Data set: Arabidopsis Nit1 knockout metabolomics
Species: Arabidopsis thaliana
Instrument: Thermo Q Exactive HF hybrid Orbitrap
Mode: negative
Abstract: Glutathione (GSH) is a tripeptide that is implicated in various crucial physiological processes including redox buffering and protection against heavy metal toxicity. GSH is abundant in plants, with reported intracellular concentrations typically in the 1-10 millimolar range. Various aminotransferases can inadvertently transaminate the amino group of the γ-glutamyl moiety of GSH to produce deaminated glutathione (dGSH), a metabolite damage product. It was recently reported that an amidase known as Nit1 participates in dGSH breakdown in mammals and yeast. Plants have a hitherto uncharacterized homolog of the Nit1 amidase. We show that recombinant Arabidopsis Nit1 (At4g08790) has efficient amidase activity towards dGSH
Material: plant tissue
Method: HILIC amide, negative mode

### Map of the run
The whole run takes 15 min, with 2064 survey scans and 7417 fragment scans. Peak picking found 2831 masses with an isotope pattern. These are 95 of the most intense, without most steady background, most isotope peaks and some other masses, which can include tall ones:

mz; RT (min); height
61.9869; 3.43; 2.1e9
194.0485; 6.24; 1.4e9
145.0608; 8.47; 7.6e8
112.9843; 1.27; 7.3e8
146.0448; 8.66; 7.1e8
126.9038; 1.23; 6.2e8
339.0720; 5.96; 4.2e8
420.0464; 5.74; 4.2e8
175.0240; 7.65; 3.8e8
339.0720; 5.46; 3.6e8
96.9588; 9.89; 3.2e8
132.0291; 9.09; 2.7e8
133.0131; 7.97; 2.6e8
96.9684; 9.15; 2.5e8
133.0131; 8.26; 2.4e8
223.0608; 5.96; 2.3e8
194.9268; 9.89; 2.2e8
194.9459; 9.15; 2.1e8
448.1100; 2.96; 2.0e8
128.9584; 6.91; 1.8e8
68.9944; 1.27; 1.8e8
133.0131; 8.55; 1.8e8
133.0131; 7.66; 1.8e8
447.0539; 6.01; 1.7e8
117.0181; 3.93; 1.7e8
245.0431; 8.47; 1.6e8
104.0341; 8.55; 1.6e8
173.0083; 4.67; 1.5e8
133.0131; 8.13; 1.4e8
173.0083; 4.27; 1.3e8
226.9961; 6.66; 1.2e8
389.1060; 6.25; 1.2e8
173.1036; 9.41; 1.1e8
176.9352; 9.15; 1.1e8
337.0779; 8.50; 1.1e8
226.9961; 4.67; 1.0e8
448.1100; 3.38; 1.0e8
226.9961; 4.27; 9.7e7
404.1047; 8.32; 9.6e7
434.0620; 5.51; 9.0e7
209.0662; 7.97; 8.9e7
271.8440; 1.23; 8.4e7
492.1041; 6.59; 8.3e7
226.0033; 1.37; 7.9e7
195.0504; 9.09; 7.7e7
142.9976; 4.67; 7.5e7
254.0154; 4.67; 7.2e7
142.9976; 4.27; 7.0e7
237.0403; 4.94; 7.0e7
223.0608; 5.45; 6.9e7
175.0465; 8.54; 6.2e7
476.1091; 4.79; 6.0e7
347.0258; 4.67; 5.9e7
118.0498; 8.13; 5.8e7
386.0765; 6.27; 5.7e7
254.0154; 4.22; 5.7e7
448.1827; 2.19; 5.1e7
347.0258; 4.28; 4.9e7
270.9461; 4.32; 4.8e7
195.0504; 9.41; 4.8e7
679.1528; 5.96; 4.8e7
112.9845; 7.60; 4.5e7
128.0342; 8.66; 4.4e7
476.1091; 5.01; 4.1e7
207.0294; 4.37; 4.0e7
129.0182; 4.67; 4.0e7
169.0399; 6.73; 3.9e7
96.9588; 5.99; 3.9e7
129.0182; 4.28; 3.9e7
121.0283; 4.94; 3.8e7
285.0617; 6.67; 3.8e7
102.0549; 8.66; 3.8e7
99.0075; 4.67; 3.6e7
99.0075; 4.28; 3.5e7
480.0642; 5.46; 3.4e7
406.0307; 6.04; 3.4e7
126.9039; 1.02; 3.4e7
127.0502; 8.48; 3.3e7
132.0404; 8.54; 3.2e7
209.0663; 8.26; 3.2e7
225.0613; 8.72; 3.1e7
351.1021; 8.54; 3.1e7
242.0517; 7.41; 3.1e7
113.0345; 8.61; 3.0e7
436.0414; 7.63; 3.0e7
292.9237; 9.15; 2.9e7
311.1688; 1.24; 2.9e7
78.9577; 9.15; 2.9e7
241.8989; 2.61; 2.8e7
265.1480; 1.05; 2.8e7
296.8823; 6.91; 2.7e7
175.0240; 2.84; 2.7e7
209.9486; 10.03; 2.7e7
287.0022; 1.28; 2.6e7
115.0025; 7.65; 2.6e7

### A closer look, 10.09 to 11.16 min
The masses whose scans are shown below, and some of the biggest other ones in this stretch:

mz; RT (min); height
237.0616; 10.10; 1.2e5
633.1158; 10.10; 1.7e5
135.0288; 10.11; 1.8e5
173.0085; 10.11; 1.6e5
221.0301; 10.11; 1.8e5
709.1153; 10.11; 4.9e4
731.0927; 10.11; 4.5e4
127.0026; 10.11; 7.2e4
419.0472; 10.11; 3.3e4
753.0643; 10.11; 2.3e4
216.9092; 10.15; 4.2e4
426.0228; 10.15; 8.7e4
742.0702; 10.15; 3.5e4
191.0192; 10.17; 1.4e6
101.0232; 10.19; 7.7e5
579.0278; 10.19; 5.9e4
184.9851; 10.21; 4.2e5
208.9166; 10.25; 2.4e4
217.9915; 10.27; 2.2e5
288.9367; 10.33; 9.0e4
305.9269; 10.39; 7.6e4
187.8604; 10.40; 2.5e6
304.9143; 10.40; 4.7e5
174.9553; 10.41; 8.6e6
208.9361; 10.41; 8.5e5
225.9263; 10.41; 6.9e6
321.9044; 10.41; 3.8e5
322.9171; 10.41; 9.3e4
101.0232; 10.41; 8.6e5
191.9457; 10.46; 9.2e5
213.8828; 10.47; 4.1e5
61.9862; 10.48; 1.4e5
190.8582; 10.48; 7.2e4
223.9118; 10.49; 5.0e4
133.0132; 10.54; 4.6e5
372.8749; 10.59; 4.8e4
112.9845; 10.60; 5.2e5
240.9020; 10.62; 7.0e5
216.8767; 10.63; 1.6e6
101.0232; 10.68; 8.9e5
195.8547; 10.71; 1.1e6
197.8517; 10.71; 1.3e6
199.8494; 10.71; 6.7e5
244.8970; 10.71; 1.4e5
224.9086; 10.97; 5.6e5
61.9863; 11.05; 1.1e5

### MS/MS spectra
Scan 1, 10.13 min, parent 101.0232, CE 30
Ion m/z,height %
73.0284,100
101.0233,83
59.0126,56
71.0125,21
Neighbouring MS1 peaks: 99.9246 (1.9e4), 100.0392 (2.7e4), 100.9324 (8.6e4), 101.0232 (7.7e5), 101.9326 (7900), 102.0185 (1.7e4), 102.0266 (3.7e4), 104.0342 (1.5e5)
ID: The ion is C4H5O3-.
Peak formulas, by exact mass:
- m/z 101.0233 C4H5O3- (precursor)
- m/z 73.0284 C3H5O2-
- m/z 71.0125 C3H3O2-
- m/z 59.0126 C2H3O2-

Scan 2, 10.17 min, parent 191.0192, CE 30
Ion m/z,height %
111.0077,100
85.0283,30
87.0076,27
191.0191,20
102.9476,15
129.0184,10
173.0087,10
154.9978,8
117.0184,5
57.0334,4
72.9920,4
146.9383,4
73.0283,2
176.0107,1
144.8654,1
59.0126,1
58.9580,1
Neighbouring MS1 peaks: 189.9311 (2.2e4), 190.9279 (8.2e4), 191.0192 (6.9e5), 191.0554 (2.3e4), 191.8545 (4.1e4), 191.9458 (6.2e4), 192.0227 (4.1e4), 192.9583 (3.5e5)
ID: Putatively Citric acid (C6H8O7, [M-H]-): O=C(O)CC(O)(CC(=O)O)C(=O)O.
Peak formulas, by exact mass:
- m/z 191.0191 C6H7O7- (precursor)
- m/z 173.0087 C6H5O6-
- m/z 129.0184 C5H5O4-
- m/z 111.0077 C5H3O3-
- m/z 87.0076 C3H3O3-
- m/z 85.0283 C4H5O2-
- m/z 57.0334 C3H5O-

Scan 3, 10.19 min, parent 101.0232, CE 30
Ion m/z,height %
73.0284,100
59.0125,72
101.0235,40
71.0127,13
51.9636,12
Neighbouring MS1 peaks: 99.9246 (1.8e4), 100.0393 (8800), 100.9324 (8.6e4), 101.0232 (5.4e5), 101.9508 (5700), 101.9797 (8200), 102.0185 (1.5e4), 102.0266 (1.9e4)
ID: The ion is C4H5O3-.
Peak formulas, by exact mass:
- m/z 101.0235 C4H5O3- (precursor)
- m/z 73.0284 C3H5O2-
- m/z 71.0127 C3H3O2-
- m/z 59.0125 C2H3O2-

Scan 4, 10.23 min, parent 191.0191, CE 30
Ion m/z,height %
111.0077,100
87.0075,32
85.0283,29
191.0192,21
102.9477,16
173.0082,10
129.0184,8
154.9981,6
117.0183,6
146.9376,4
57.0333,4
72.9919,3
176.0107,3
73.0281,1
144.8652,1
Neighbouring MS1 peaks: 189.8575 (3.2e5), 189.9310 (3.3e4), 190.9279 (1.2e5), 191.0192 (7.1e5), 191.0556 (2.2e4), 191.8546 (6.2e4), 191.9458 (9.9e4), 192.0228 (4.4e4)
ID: Citric acid, C6H8O7, [M-H]-, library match (level 2). SMILES O=C(O)CC(O)(CC(=O)O)C(=O)O.
Peak formulas, by exact mass:
- m/z 191.0192 C6H7O7- (precursor)
- m/z 173.0082 C6H5O6-
- m/z 129.0184 C5H5O4-
- m/z 111.0077 C5H3O3-
- m/z 87.0075 C3H3O3-
- m/z 85.0283 C4H5O2-
- m/z 57.0333 C3H5O-

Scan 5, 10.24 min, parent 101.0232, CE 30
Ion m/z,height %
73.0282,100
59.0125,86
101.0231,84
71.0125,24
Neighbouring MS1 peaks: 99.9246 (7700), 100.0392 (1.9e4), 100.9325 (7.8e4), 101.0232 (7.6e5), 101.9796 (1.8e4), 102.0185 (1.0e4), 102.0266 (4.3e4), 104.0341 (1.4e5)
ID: The ion is C4H5O3-.
Peak formulas, by exact mass:
- m/z 101.0231 C4H5O3- (precursor)
- m/z 73.0282 C3H5O2-
- m/z 71.0125 C3H3O2-
- m/z 59.0125 C2H3O2-

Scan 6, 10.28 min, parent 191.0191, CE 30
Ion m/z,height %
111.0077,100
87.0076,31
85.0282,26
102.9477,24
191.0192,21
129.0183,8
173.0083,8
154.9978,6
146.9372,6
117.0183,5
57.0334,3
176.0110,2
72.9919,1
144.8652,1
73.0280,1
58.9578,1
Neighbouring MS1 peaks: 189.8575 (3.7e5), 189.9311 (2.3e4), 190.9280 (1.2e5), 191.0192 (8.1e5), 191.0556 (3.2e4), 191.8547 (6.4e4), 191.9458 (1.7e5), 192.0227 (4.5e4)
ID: [M-H]-, C6H8O7, O=C(O)CC(O)(CC(=O)O)C(=O)O, Citric acid [level 2].
Peak formulas, by exact mass:
- m/z 191.0192 C6H7O7- (precursor)
- m/z 173.0083 C6H5O6-
- m/z 129.0183 C5H5O4-
- m/z 111.0077 C5H3O3-
- m/z 87.0076 C3H3O3-
- m/z 85.0282 C4H5O2-
- m/z 57.0334 C3H5O-

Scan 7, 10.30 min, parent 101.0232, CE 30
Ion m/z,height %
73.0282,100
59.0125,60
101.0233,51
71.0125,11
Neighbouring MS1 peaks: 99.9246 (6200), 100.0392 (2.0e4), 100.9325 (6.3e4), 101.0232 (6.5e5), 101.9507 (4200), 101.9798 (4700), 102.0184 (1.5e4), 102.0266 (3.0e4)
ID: The ion is C4H5O3-.
Peak formulas, by exact mass:
- m/z 101.0233 C4H5O3- (precursor)
- m/z 73.0282 C3H5O2-
- m/z 71.0125 C3H3O2-
- m/z 59.0125 C2H3O2-

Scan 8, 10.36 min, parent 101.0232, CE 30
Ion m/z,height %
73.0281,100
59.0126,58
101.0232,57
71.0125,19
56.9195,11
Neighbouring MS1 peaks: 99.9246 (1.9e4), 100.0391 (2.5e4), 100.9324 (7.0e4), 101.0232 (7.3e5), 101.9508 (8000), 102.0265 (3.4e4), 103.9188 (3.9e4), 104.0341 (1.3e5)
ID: The ion is C4H5O3-.
Peak formulas, by exact mass:
- m/z 101.0232 C4H5O3- (precursor)
- m/z 73.0281 C3H5O2-
- m/z 71.0125 C3H3O2-
- m/z 59.0126 C2H3O2-

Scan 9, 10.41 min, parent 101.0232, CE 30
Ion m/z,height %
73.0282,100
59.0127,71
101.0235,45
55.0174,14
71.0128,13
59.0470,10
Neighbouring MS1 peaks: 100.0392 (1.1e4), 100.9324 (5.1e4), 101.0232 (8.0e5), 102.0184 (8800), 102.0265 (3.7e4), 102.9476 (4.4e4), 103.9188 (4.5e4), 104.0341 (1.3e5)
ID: The ion is C4H5O3-.
Peak formulas, by exact mass:
- m/z 101.0235 C4H5O3- (precursor)
- m/z 73.0282 C3H5O2-
- m/z 71.0128 C3H3O2-
- m/z 59.0127 C2H3O2-
- m/z 55.0174 C3H3O-

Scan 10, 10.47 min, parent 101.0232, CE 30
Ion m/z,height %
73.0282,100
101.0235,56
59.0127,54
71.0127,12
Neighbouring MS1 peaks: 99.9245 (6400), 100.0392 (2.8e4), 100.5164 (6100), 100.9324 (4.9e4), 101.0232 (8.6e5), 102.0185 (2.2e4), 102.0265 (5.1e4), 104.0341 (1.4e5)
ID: The ion is C4H5O3-.
Peak formulas, by exact mass:
- m/z 101.0235 C4H5O3- (precursor)
- m/z 73.0282 C3H5O2-
- m/z 71.0127 C3H3O2-
- m/z 59.0127 C2H3O2-

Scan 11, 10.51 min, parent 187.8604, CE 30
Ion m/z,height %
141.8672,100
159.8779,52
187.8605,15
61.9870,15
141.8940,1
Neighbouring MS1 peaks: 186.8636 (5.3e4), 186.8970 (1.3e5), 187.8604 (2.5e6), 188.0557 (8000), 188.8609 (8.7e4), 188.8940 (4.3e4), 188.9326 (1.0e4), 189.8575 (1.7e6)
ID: Reads as inorganic or metal-containing ion.

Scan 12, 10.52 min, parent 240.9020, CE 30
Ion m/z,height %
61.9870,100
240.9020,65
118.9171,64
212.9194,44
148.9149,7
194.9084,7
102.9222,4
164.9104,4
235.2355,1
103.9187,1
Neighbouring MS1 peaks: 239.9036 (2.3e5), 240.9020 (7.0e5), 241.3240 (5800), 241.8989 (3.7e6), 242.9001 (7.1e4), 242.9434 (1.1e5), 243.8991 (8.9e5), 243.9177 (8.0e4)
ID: Reads as inorganic or metal-containing ion.

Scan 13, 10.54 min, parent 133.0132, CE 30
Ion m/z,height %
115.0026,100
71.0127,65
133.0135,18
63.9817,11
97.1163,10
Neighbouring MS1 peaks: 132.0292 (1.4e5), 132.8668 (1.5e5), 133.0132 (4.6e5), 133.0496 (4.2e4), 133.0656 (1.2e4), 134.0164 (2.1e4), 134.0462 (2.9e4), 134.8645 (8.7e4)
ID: The ion is C4H5O5-.
Peak formulas, by exact mass:
- m/z 133.0135 C4H5O5- (precursor)
- m/z 115.0026 C4H3O4-
- m/z 71.0127 C3H3O2-

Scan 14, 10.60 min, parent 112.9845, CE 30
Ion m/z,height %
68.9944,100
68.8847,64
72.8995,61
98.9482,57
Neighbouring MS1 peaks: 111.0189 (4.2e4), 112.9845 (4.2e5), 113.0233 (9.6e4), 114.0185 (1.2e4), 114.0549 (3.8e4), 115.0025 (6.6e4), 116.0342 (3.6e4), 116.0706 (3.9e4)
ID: Reads as inorganic or metal-containing ion.

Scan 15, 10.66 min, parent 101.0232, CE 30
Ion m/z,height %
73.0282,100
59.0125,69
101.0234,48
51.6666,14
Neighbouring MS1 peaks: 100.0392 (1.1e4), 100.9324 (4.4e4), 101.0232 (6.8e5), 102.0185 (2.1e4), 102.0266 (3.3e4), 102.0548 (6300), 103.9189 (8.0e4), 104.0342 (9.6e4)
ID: The ion is C4H5O3-.
Peak formulas, by exact mass:
- m/z 101.0234 C4H5O3- (precursor)
- m/z 73.0282 C3H5O2-
- m/z 59.0125 C2H3O2-

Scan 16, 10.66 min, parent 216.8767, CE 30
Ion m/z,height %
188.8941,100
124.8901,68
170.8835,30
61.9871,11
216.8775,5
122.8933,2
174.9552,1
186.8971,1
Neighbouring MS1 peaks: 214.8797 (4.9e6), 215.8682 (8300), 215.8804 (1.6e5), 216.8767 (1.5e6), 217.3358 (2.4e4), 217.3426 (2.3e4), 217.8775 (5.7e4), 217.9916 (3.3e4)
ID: Reads as inorganic or metal-containing ion.

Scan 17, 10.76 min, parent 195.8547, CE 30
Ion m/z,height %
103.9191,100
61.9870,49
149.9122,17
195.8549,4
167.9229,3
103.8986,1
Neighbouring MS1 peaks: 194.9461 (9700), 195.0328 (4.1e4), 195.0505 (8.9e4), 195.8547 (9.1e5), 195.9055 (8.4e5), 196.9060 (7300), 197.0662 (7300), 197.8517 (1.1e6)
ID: Reads as inorganic or metal-containing ion.

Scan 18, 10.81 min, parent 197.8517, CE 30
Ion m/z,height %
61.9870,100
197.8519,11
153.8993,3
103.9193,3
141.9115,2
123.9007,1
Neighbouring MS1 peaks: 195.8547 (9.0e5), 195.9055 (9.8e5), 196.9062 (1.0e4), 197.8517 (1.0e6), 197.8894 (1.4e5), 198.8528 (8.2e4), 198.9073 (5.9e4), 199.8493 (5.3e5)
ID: Reads as inorganic or metal-containing ion.

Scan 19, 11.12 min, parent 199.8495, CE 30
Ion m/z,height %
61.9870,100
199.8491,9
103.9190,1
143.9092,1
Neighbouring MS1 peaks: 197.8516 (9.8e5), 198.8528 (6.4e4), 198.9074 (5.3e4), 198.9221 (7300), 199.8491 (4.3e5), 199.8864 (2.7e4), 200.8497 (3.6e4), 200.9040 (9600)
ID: Reads as inorganic or metal-containing ion. This scan alone may not settle the call.

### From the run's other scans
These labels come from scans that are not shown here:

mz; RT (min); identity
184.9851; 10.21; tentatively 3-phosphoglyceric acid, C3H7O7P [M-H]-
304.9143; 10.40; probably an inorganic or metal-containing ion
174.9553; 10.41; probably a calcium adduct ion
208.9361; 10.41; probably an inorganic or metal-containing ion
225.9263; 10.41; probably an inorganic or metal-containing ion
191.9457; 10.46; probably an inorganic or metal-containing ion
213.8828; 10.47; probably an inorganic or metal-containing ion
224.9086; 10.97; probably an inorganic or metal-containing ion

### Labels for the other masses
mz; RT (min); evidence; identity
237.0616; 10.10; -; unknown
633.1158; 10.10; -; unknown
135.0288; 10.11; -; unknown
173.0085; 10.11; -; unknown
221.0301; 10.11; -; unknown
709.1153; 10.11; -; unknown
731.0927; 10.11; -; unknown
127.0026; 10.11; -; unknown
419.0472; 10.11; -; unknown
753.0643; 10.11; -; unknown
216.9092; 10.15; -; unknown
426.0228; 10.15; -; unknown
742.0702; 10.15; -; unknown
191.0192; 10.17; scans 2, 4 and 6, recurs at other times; putatively Citric acid, C6H8O7 [M-H]- (perhaps background, or a peak's tail)
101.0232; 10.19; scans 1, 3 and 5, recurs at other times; C4H5O3- (perhaps background, or a peak's tail)
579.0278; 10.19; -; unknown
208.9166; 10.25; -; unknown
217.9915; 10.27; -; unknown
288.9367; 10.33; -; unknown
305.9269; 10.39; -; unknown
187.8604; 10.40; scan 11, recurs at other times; probably an inorganic or metal-containing ion (perhaps background, or a peak's tail)
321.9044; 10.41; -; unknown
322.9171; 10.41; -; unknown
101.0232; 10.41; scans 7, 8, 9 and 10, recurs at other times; C4H5O3- (perhaps background, or a peak's tail)
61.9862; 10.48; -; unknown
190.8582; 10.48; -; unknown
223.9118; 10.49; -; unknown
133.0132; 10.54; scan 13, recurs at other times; C4H5O5- (perhaps background, or a peak's tail)
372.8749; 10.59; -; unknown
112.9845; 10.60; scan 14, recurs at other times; probably an inorganic or metal-containing ion (perhaps background, or a peak's tail)
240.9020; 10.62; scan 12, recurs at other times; probably an inorganic or metal-containing ion (perhaps background, or a peak's tail)
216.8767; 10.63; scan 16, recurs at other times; probably an inorganic or metal-containing ion (perhaps background, or a peak's tail)
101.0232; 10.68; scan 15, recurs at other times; C4H5O3- (perhaps background, or a peak's tail)
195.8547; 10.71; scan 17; probably an inorganic or metal-containing ion
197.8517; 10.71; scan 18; probably an inorganic or metal-containing ion
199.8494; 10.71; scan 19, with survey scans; probably an isotope peak of 197.8517
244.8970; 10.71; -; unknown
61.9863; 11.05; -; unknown